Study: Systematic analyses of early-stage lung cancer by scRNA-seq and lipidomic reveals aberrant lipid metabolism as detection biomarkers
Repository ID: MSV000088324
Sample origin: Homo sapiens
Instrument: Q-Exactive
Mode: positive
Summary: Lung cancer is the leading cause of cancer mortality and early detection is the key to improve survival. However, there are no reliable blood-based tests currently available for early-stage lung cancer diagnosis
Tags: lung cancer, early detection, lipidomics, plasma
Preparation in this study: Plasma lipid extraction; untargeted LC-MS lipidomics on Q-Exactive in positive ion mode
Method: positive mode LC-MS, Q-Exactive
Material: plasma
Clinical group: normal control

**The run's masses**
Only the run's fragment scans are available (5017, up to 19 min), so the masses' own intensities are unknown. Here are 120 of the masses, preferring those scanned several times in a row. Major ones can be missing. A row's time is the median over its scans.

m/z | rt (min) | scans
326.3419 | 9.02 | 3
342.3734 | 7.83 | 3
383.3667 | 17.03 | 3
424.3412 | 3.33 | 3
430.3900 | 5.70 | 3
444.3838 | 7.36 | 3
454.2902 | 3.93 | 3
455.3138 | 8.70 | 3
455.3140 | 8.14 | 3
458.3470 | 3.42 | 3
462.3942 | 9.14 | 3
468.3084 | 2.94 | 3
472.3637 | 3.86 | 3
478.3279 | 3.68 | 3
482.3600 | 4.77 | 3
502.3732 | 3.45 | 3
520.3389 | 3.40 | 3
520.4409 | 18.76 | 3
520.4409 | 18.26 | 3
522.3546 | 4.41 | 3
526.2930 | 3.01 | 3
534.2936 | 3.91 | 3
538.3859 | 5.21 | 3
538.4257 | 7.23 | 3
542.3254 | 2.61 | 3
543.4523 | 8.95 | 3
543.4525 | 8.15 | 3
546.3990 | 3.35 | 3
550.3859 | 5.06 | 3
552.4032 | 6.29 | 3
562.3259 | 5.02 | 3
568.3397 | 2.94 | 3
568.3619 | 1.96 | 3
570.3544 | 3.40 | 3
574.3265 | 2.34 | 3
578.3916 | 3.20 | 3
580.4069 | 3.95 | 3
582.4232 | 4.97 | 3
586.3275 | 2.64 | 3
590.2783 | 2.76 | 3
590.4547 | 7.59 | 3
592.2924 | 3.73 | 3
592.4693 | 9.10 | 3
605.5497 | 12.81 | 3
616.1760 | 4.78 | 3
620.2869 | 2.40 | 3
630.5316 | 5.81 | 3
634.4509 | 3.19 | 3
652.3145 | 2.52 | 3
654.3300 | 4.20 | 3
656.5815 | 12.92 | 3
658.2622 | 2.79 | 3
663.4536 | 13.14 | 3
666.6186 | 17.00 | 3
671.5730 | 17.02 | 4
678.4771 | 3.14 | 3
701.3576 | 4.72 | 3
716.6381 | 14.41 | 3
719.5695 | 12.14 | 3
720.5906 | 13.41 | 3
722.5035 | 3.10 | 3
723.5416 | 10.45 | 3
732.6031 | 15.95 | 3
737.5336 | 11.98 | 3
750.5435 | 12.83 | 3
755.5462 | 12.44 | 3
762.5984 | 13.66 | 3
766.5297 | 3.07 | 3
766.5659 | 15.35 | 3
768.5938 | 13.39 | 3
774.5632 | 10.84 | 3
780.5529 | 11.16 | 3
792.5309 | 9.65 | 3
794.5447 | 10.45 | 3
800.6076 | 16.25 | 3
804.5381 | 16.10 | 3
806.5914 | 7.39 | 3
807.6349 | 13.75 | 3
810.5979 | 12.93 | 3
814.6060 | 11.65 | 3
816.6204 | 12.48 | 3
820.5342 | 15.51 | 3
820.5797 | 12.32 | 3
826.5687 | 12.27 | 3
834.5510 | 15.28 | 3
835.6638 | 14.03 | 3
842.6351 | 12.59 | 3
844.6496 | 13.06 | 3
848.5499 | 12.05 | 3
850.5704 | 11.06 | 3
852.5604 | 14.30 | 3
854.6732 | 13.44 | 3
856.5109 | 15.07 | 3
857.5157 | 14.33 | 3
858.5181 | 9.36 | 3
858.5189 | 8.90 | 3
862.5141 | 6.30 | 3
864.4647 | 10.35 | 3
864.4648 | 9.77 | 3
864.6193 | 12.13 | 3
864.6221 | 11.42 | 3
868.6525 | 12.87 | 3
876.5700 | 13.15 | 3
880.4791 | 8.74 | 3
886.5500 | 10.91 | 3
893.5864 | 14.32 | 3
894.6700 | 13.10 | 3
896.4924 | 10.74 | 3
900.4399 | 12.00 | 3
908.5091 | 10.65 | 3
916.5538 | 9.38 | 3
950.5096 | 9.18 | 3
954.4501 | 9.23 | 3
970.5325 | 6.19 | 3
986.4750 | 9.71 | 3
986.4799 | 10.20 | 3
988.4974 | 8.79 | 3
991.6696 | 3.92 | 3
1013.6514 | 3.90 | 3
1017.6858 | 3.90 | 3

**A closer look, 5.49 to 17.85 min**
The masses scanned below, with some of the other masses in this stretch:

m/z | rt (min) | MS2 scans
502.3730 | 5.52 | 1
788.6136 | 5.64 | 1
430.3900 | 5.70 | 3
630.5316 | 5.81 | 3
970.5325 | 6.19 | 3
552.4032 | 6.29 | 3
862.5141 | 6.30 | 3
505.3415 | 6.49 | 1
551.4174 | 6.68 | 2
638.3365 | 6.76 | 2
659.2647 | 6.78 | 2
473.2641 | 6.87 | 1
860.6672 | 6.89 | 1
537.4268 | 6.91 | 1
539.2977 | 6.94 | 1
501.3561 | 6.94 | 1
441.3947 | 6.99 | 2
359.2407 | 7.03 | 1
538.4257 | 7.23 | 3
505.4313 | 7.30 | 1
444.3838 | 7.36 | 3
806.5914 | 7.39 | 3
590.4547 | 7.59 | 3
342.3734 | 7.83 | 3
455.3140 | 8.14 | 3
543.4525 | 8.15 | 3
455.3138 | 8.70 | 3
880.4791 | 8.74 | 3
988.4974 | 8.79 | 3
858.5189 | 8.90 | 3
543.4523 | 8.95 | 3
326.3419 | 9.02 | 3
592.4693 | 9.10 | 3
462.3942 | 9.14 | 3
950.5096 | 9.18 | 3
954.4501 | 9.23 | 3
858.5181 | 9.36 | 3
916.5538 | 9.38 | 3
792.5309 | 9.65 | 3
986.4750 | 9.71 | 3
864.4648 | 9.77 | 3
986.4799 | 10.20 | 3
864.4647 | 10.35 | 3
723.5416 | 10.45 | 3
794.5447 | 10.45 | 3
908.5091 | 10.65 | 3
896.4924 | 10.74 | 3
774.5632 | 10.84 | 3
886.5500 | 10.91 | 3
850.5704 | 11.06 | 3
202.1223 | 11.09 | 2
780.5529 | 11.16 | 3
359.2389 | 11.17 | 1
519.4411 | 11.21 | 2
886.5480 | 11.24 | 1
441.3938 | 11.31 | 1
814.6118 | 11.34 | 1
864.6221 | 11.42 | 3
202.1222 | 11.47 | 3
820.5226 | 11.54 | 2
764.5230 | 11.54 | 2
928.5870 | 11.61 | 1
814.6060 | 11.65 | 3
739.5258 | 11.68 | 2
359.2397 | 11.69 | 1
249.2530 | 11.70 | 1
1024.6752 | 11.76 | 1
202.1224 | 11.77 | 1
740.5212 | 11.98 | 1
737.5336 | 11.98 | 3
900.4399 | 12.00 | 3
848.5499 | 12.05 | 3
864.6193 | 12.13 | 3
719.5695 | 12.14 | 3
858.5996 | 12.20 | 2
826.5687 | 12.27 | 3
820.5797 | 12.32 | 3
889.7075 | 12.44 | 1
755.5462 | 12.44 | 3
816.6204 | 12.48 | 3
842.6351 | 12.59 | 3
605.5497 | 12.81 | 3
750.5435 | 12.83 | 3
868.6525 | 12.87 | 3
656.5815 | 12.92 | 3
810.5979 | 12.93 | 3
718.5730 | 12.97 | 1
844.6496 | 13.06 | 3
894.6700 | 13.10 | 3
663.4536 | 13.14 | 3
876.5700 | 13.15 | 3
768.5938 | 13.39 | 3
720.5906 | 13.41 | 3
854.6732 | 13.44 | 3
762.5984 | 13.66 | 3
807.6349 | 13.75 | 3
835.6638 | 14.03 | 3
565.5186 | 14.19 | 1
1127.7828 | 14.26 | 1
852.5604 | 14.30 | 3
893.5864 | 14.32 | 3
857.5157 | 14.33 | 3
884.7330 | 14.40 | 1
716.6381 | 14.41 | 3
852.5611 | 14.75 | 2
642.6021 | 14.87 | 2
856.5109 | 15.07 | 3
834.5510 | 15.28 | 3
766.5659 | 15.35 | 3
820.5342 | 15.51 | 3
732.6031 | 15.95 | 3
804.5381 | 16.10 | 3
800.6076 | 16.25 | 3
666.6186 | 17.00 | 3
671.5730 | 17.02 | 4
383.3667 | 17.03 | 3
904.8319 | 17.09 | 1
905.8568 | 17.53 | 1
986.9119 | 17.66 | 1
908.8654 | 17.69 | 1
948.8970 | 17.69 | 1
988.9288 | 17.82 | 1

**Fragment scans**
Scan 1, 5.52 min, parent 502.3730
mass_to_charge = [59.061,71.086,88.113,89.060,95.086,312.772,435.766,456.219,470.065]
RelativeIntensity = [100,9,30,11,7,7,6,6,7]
Ion formula C27H52NO7+; adduct and structure open. A better scan would help confirm this. Some main peaks are unassigned, so the spectrum may be mixed.

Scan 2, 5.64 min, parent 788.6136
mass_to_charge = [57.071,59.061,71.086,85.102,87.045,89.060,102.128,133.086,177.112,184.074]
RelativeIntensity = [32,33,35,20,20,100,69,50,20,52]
[M+H]+ of PC 36:1, C44H86NO8P (rule-based lipid annotation). Sum composition; the individual chains are not resolved.
Peak formulas, by exact mass:
  102.128 C6H16N+
  87.045 C4H7O2+
  85.102 C6H13+
  71.086 C5H11+
  57.071 C4H9+

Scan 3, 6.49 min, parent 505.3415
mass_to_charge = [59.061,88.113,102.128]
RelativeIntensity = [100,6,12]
By mass alone: 102.128 C6H16N+, 88.113 C5H14N+, 59.061 C2H7N2+. Candidate ion formulas, none certain: C32H45N2O3+, score 0.26.

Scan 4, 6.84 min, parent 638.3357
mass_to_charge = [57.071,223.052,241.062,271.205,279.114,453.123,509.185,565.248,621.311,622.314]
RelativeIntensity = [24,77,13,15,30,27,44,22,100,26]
Tentatively CC(C)(C)c1ccc(OP2OCC3(CO2)COP(=O)(Oc2ccc(C(C)(C)C)cc2C(C)(C)C)OC3)c(C(C)(C)C)c1 (C33H50O7P2, [M+NH4]+).
Structure candidates for C33H50O7P2 [M+NH4]+, most likely first:
  CC(C)(C)c1ccc(OP2OCC3(CO2)COP(=O)(Oc2ccc(C(C)(C)C)cc2C(C)(C)C)OC3)c(C(C)(C)C)c1, p=0.55
  something else, p=0.45
Peak formulas, by exact mass:
  621.311 C33H51O7P2+ (loss of NH3)
  565.248 C29H43O7P2+ (loss of C4H11N)
  509.185 C25H35O7P2+
  453.123 C21H27O7P2+
  271.205 C19H27O+
  241.062 C11H14O4P+
  57.071 C4H9+

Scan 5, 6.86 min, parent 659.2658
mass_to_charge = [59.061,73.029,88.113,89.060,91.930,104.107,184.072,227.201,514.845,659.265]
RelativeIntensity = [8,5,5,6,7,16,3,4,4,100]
Appears at about the same time as scan 4, and together they fit one molecule, C33H50O7P2, as [M+NH4]+ there and [M+K]+ here. That would make the ion C33H50KO7P2+.

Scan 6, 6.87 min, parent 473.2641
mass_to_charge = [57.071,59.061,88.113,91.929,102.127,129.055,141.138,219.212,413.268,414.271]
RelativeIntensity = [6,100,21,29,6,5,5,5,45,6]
By mass alone: 102.127 C6H16N+, 88.113 C5H14N+, 59.061 C2H7N2+, 57.071 C4H9+. Candidate ion formulas, none certain: C26H37N2O6+, score 0.29.

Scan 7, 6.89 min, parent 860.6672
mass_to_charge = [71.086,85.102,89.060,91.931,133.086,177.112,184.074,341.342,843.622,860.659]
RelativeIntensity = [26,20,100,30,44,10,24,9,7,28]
Tentatively CCCCCCCCCCCCCCCCCCOCCOCCOCCOCCOCCOCCOCCOCCOCCOCCOCCOCCOCCO or a related isomer (C44H90O14, [M+NH4]+).
Peak formulas, by exact mass:
  341.342 C22H45O2+
  177.112 C8H17O4+
  133.086 C6H13O3+
  89.060 C4H9O2+
  85.102 C6H13+
  71.086 C5H11+

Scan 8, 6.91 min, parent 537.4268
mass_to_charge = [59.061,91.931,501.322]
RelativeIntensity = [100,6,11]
By mass alone: 59.061 C2H7N2+. Candidate ion formulas, none certain: C31H57N2O5+, score 0.11.

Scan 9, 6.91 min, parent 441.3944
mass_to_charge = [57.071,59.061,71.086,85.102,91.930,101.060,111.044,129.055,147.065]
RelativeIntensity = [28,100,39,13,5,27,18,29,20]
Likely formula C27H52O4 ([M+H]+, ion C27H53O4+). Class: Fatty Acyls.
Structure candidates for C27H52O4 [M+H]+, most likely first:
  CCCCCCCCCCCCCOC(=O)CCCCC(=O)OCCCCCCCC (in silico), p=0.14
  something else, p=0.86
Peak formulas, by exact mass:
  147.065 C6H11O4+
  129.055 C6H9O3+
  111.044 C6H7O2+
  101.060 C5H9O2+
  85.102 C6H13+
  71.086 C5H11+
  57.071 C4H9+

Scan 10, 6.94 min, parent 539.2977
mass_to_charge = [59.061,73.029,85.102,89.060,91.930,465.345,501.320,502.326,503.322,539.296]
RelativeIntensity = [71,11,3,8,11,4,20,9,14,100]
Losses from the precursor: HCl to 503.322. By mass alone: 89.060 C4H9O2+, 73.029 C3H5O2+, 59.061 C2H7N2+.

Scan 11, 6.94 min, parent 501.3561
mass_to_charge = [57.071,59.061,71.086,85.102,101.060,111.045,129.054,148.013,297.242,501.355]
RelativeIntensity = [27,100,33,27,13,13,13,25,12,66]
By mass alone: 85.102 C6H13+, 71.086 C5H11+, 59.061 C2H7N2+, 57.071 C4H9+.

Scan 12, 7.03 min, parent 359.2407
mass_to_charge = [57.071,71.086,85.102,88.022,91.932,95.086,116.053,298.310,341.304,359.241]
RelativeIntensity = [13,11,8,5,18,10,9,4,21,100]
Ion formula C17H36NaO6+; adduct and structure open. Another ion of the same compound would help confirm this.

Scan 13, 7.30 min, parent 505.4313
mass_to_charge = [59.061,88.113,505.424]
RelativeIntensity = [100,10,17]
By mass alone: 88.113 C5H14N+, 59.061 C2H7N2+.

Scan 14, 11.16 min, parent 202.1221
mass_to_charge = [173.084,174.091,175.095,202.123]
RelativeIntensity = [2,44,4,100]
Tentatively 6-ethoxy-2,4-dimethylquinoline, CCOc1ccc2nc(C)cc(C)c2c1 (C13H15NO, [M+H]+).
Structure candidates for C13H15NO [M+H]+, most likely first:
  6-ethoxy-2,4-dimethylquinoline, CCOc1ccc2nc(C)cc(C)c2c1, p=0.66
  something else, p=0.34
Peak formulas, by exact mass:
  202.123 C13H16NO+ precursor
  174.091 C11H12NO+ (loss of C2H4)

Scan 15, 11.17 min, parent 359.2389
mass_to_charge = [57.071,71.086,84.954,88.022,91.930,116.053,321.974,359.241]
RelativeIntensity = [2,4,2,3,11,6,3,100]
Ion formula C17H36NaO6+; adduct and structure open. Another ion of the same compound would help confirm this.

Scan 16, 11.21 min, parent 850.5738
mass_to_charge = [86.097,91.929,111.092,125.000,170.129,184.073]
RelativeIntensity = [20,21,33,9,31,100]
By mass alone: 111.092 C6H11N2+, 86.097 C5H12N+.

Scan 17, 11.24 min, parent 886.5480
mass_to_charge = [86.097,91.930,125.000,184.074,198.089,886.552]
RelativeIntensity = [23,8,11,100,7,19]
Best ion formula, uncertain: C48H82NNaO10P+. Another ion of the same compound would help confirm this.
Peak formulas, by exact mass:
  886.552 C48H82NNaO10P+ precursor
  86.097 C5H12N+

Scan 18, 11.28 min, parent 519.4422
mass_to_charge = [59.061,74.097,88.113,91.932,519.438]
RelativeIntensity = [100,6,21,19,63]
Best ion formula, uncertain: C31H60NaO4+. Another ion of the same compound would help confirm this. Some main peaks are unassigned, so the spectrum may be mixed.

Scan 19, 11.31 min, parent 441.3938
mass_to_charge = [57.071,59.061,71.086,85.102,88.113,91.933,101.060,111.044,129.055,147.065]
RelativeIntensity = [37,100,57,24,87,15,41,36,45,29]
Likely formula C27H52O4 ([M+H]+, ion C27H53O4+). Class: Fatty Acyls.
Structure candidates for C27H52O4 [M+H]+, most likely first:
  CCCCCCCCCCCCCOC(=O)CCCCC(=O)OCCCCCCCC (in silico), p=0.14
  something else, p=0.86
Peak formulas, by exact mass:
  147.065 C6H11O4+
  129.055 C6H9O3+
  111.044 C6H7O2+
  101.060 C5H9O2+
  85.102 C6H13+
  71.086 C5H11+
  57.071 C4H9+

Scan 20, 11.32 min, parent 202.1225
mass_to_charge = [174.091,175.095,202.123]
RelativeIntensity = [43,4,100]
Tentatively 6-ethoxy-2,4-dimethylquinoline, CCOc1ccc2nc(C)cc(C)c2c1 (C13H15NO, [M+H]+).
Structure candidates for C13H15NO [M+H]+, most likely first:
  6-ethoxy-2,4-dimethylquinoline, CCOc1ccc2nc(C)cc(C)c2c1, p=0.66
  something else, p=0.34
Peak formulas, by exact mass:
  202.123 C13H16NO+ precursor
  174.091 C11H12NO+ (loss of C2H4)

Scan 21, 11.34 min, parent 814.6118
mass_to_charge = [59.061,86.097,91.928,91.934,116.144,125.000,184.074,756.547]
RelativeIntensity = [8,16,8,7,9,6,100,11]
By mass alone: 116.144 C7H18N+, 86.097 C5H12N+, 59.061 C2H7N2+.

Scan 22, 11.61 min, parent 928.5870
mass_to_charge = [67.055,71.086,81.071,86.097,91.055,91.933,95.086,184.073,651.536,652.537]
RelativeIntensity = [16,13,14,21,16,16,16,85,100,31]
Best ion formula, uncertain: C49H87NO13P+. A better scan would help confirm this.
Peak formulas, by exact mass:
  95.086 C7H11+
  91.055 C7H7+
  81.071 C6H9+
  71.086 C5H11+
  67.055 C5H7+

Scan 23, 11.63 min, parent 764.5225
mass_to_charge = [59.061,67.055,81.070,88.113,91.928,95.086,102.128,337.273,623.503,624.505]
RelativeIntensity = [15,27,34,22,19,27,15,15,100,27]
Best ion formula, uncertain: C43H75NO8P+. A better scan would help confirm this.
Peak formulas, by exact mass:
  337.273 C21H37O3+
  102.128 C6H16N+
  95.086 C7H11+
  88.113 C5H14N+
  81.070 C6H9+
  67.055 C5H7+

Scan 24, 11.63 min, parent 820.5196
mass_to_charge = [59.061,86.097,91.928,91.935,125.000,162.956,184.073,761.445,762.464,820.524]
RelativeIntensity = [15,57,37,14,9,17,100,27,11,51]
Best ion formula, uncertain: C44H80KNO8P+.
Peak formulas, by exact mass:
  820.524 C44H80KNO8P+ precursor
  762.464 C41H72KO8P+•
  162.956 C2H5KO4P+
  86.097 C5H12N+

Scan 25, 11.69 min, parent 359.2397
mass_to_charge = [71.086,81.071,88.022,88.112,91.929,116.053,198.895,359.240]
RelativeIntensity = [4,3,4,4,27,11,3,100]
Ion formula C17H36NaO6+; adduct and structure open. Another ion of the same compound would help confirm this.

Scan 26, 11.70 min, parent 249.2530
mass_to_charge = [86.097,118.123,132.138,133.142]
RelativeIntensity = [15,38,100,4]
By mass alone: 132.138 C7H18NO+, 118.123 C6H16NO+.

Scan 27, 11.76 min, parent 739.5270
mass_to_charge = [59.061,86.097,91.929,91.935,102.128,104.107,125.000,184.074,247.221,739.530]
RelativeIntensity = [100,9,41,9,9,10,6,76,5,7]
By mass alone: 104.107 C5H14NO+, 102.128 C6H16N+, 86.097 C5H12N+, 59.061 C2H7N2+.

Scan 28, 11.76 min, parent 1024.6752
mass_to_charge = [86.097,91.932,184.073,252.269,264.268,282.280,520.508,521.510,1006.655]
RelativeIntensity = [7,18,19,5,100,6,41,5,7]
Likely formula C52H97NO18 ([M+H]+, ion C52H98NO18+). Class: Sphingolipids.
Peak formulas, by exact mass:
  282.280 C18H36NO+
  264.268 C18H34N+
  252.269 C17H34N+
  86.097 C5H12N+

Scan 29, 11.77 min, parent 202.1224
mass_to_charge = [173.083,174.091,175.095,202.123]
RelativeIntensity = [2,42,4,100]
Tentatively 6-ethoxy-2,4-dimethylquinoline, CCOc1ccc2nc(C)cc(C)c2c1 (C13H15NO, [M+H]+).
Structure candidates for C13H15NO [M+H]+, most likely first:
  6-ethoxy-2,4-dimethylquinoline, CCOc1ccc2nc(C)cc(C)c2c1, p=0.66
  something else, p=0.34
Peak formulas, by exact mass:
  202.123 C13H16NO+ precursor
  174.091 C11H12NO+ (loss of C2H4)

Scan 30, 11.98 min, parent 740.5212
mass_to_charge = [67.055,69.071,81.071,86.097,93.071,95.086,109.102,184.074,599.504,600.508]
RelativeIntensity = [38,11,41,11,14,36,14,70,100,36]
Best ion formula, uncertain: C41H75NO8P+. Class: Glycerophospholipids.
Peak formulas, by exact mass:
  599.504 C39H67O4+
  109.102 C8H13+
  95.086 C7H11+
  93.071 C7H9+
  86.097 C5H12N+
  81.071 C6H9+
  69.071 C5H9+
  67.055 C5H7+

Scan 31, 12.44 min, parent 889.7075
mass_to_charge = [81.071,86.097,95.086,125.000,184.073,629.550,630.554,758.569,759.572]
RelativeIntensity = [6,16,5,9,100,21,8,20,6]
By mass alone: 86.097 C5H12N+, 81.071 C6H9+.

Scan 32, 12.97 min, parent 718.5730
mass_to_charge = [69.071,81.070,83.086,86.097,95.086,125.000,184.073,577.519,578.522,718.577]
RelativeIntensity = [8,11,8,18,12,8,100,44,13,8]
Lipid: PC O-32:1 (C40H80NO7P, [M+H]+). Sum composition; the individual chains are not resolved.
Peak formulas, by exact mass:
  718.577 C40H81NO7P+ precursor
  577.519 C37H69O4+
  125.000 C2H6O4P+
  95.086 C7H11+
  86.097 C5H12N+
  83.086 C6H11+
  81.070 C6H9+
  69.071 C5H9+

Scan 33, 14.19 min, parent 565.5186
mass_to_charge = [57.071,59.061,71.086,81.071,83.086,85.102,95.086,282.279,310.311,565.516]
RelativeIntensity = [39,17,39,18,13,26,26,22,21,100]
By mass alone: 95.086 C7H11+, 85.102 C6H13+, 83.086 C6H11+, 81.071 C6H9+, 71.086 C5H11+, 59.061 C2H7N2+, 57.071 C4H9+.

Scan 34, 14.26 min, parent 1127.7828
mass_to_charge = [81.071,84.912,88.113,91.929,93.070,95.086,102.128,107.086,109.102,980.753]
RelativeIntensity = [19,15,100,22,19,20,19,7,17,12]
By mass alone: 109.102 C8H13+, 107.086 C8H11+, 102.128 C6H16N+, 95.086 C7H11+, 93.070 C7H9+, 88.113 C5H14N+, 81.071 C6H9+.

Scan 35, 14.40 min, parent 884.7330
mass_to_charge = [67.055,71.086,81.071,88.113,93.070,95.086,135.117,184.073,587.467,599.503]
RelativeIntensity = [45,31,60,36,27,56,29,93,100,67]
By mass alone: 95.086 C7H11+, 93.070 C7H9+, 88.113 C5H14N+, 81.071 C6H9+, 71.086 C5H11+, 67.055 C5H7+.

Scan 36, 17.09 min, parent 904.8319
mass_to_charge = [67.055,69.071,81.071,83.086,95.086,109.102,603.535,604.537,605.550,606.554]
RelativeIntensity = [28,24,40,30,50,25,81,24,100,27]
Ion formula C57H110NO6+; adduct and structure open. Class: Glycerolipids.
Peak formulas, by exact mass:
  605.550 C39H73O4+
  603.535 C39H71O4+
  109.102 C8H13+
  95.086 C7H11+
  83.086 C6H11+
  81.071 C6H9+
  69.071 C5H9+
  67.055 C5H7+

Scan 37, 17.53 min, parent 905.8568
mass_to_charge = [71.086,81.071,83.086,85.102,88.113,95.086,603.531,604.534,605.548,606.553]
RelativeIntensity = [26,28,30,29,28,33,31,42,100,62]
Best ion formula, uncertain: C57H113N2O5+. Another ion of the same compound would help confirm this.

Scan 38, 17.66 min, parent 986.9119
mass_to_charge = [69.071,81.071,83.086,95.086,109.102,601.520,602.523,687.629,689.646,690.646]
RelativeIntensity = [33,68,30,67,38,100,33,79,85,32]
Ion formula C63H120NO6+; adduct and structure open. Class: Glycerolipids.
Peak formulas, by exact mass:
  689.646 C45H85O4+
  687.629 C45H83O4+
  601.520 C39H69O4+
  109.102 C8H13+
  95.086 C7H11+
  83.086 C6H11+
  81.071 C6H9+
  69.071 C5H9+

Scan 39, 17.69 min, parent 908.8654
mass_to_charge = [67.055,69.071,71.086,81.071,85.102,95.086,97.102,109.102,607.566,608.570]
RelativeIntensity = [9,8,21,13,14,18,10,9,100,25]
Lipid: TG 54:0 (C57H110O6, [M+NH4]+).
Peak formulas, by exact mass:
  607.566 C39H75O4+
  109.102 C8H13+
  97.102 C7H13+
  95.086 C7H11+
  85.102 C6H13+
  81.071 C6H9+
  71.086 C5H11+
  69.071 C5H9+
  67.055 C5H7+

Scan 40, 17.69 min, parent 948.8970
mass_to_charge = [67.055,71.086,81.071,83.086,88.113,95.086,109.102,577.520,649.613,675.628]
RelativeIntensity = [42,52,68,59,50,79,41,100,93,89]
Ion formula C60H118NO6+; adduct and structure open. Class: Glycerolipids.
Peak formulas, by exact mass:
  675.628 C44H83O4+
  649.613 C42H81O4+
  577.520 C37H69O4+
  109.102 C8H13+
  95.086 C7H11+
  83.086 C6H11+
  81.071 C6H9+
  71.086 C5H11+
  67.055 C5H7+

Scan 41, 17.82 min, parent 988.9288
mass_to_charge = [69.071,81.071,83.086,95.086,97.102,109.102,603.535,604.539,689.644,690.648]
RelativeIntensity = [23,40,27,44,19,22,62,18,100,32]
Ion formula C63H122NO6+; adduct and structure open.
Peak formulas, by exact mass:
  689.644 C45H85O4+
  603.535 C39H71O4+
  109.102 C8H13+
  97.102 C7H13+
  95.086 C7H11+
  83.086 C6H11+
  81.071 C6H9+
  69.071 C5H9+

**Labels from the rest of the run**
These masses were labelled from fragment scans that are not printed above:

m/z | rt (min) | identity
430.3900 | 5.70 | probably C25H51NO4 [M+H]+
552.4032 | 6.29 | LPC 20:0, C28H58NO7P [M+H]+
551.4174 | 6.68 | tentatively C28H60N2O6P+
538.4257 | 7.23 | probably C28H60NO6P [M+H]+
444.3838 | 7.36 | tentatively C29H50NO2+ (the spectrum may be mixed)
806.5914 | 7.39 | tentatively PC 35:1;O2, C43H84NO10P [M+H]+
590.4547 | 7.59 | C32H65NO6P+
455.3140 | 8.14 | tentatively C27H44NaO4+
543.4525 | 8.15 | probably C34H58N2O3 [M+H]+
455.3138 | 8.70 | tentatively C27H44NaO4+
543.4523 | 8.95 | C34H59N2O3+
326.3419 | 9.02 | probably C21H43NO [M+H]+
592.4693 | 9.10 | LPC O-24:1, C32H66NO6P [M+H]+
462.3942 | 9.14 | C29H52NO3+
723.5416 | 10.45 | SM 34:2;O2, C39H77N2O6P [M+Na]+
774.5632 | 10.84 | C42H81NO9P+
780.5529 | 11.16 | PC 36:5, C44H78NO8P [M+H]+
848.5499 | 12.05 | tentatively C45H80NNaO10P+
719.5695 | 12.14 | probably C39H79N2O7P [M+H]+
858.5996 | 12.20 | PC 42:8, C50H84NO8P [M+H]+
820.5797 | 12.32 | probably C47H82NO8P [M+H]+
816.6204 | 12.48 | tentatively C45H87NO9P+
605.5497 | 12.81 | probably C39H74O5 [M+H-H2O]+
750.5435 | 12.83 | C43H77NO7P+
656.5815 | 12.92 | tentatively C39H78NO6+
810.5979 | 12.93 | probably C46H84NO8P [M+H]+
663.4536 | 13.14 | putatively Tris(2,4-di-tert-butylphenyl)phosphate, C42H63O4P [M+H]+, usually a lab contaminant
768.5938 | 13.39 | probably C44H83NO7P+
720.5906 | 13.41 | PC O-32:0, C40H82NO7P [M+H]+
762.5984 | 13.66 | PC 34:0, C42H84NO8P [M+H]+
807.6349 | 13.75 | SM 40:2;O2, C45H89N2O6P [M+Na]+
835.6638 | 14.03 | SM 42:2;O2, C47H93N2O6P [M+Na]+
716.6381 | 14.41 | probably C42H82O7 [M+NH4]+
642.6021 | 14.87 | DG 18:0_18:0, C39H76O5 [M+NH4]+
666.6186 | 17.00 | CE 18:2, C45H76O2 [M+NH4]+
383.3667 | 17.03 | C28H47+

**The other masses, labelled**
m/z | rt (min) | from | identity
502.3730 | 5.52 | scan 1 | probably C27H52NO7+ (the spectrum may be mixed)
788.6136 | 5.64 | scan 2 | PC 36:1, C44H86NO8P [M+H]+
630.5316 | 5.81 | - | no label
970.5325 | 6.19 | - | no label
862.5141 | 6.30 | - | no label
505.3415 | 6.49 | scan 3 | no label
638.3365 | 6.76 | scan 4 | tentatively CC(C)(C)c1ccc(OP2OCC3(CO2)COP(=O)(Oc2ccc(C(C)(C)C)cc2C(C)(C)C)OC3)c(C(C)(C)C)c1, C33H50O7P2 [M+NH4]+, usually a lab contaminant
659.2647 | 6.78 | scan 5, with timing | probably [M+K]+ of the molecule that gives 638.3365 (C33H50O7P2), usually a lab contaminant
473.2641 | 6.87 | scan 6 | no label
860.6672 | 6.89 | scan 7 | tentatively CCCCCCCCCCCCCCCCCCOCCOCCOCCOCCOCCOCCOCCOCCOCCOCCOCCOCCOCCO or an isomer, C44H90O14 [M+NH4]+, usually a lab contaminant
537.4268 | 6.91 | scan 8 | no label
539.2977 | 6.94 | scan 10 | no label
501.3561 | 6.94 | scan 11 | no label
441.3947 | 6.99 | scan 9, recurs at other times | probably C27H52O4 [M+H]+ (perhaps background, or a peak's tail)
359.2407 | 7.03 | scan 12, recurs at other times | probably C17H36NaO6+ (perhaps background, or a peak's tail)
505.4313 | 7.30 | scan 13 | no label
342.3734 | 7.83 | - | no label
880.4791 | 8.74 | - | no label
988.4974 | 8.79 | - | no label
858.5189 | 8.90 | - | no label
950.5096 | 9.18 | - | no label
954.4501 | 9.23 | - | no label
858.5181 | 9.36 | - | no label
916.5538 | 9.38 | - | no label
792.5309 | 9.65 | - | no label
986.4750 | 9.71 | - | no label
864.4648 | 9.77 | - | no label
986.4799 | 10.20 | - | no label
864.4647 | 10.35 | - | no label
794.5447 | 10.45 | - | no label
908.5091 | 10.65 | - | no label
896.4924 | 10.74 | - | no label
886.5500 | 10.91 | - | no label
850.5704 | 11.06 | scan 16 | no label
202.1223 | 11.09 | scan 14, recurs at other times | tentatively 6-ethoxy-2,4-dimethylquinoline, C13H15NO [M+H]+ (perhaps background, or a peak's tail)
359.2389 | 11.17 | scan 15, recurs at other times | probably C17H36NaO6+ (perhaps background, or a peak's tail)
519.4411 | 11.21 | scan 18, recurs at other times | tentatively C31H60NaO4+ (the spectrum may be mixed) (perhaps background, or a peak's tail)
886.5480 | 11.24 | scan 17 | tentatively C48H82NNaO10P+
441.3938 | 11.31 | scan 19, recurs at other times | probably C27H52O4 [M+H]+ (perhaps background, or a peak's tail)
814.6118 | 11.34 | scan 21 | no label
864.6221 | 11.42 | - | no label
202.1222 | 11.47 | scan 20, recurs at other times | tentatively 6-ethoxy-2,4-dimethylquinoline, C13H15NO [M+H]+ (perhaps background, or a peak's tail)
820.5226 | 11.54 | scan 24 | tentatively C44H80KNO8P+
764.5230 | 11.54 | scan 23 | tentatively C43H75NO8P+
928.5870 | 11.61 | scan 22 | tentatively C49H87NO13P+
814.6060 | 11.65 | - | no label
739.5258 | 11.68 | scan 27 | no label
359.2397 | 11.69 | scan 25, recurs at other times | probably C17H36NaO6+ (perhaps background, or a peak's tail)
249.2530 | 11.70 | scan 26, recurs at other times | no label (perhaps background, or a peak's tail)
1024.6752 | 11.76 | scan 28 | probably C52H97NO18 [M+H]+
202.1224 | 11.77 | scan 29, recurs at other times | tentatively 6-ethoxy-2,4-dimethylquinoline, C13H15NO [M+H]+ (perhaps background, or a peak's tail)
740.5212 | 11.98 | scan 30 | tentatively C41H75NO8P+
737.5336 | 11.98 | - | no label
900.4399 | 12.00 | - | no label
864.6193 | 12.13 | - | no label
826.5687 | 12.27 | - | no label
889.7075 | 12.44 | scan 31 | no label
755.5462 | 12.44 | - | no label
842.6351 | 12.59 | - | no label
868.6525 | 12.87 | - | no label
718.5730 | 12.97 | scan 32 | PC O-32:1, C40H80NO7P [M+H]+
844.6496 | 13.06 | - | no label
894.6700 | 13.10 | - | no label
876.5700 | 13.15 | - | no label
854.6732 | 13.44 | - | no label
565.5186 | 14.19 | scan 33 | no label
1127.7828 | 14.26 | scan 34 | no label
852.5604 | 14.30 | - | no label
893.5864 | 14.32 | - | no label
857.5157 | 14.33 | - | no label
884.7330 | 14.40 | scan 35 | no label
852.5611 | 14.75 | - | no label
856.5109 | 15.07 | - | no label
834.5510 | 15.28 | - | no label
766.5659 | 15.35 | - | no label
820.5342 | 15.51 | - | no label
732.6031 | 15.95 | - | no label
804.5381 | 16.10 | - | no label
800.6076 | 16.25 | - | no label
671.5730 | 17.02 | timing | probably [M+Na]+ of the molecule that gives 666.6186 (CE 18:2)
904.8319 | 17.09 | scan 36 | C57H110NO6+
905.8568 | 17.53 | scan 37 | tentatively C57H113N2O5+
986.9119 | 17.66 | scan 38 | C63H120NO6+
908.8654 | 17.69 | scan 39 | TG 54:0, C57H110O6 [M+NH4]+
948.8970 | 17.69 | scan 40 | C60H118NO6+
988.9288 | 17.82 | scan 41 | C63H122NO6+

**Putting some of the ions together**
- At 6.76 min, 2 masses probably come from one molecule, tentatively CC(C)(C)c1ccc(OP2OCC3(CO2)COP(=O)(Oc2ccc(C(C)(C)C)cc2C(C)(C)C)OC3)c(C(C)(C)C)c1 (C33H50O7P2), usually a lab contaminant: 638.3365 [M+NH4]+ and 659.2647 [M+K]+.
- At 17.00 min, 2 masses probably come from one molecule, CE 18:2 (C45H76O2): 666.6186 [M+NH4]+ and 671.5730 [M+Na]+.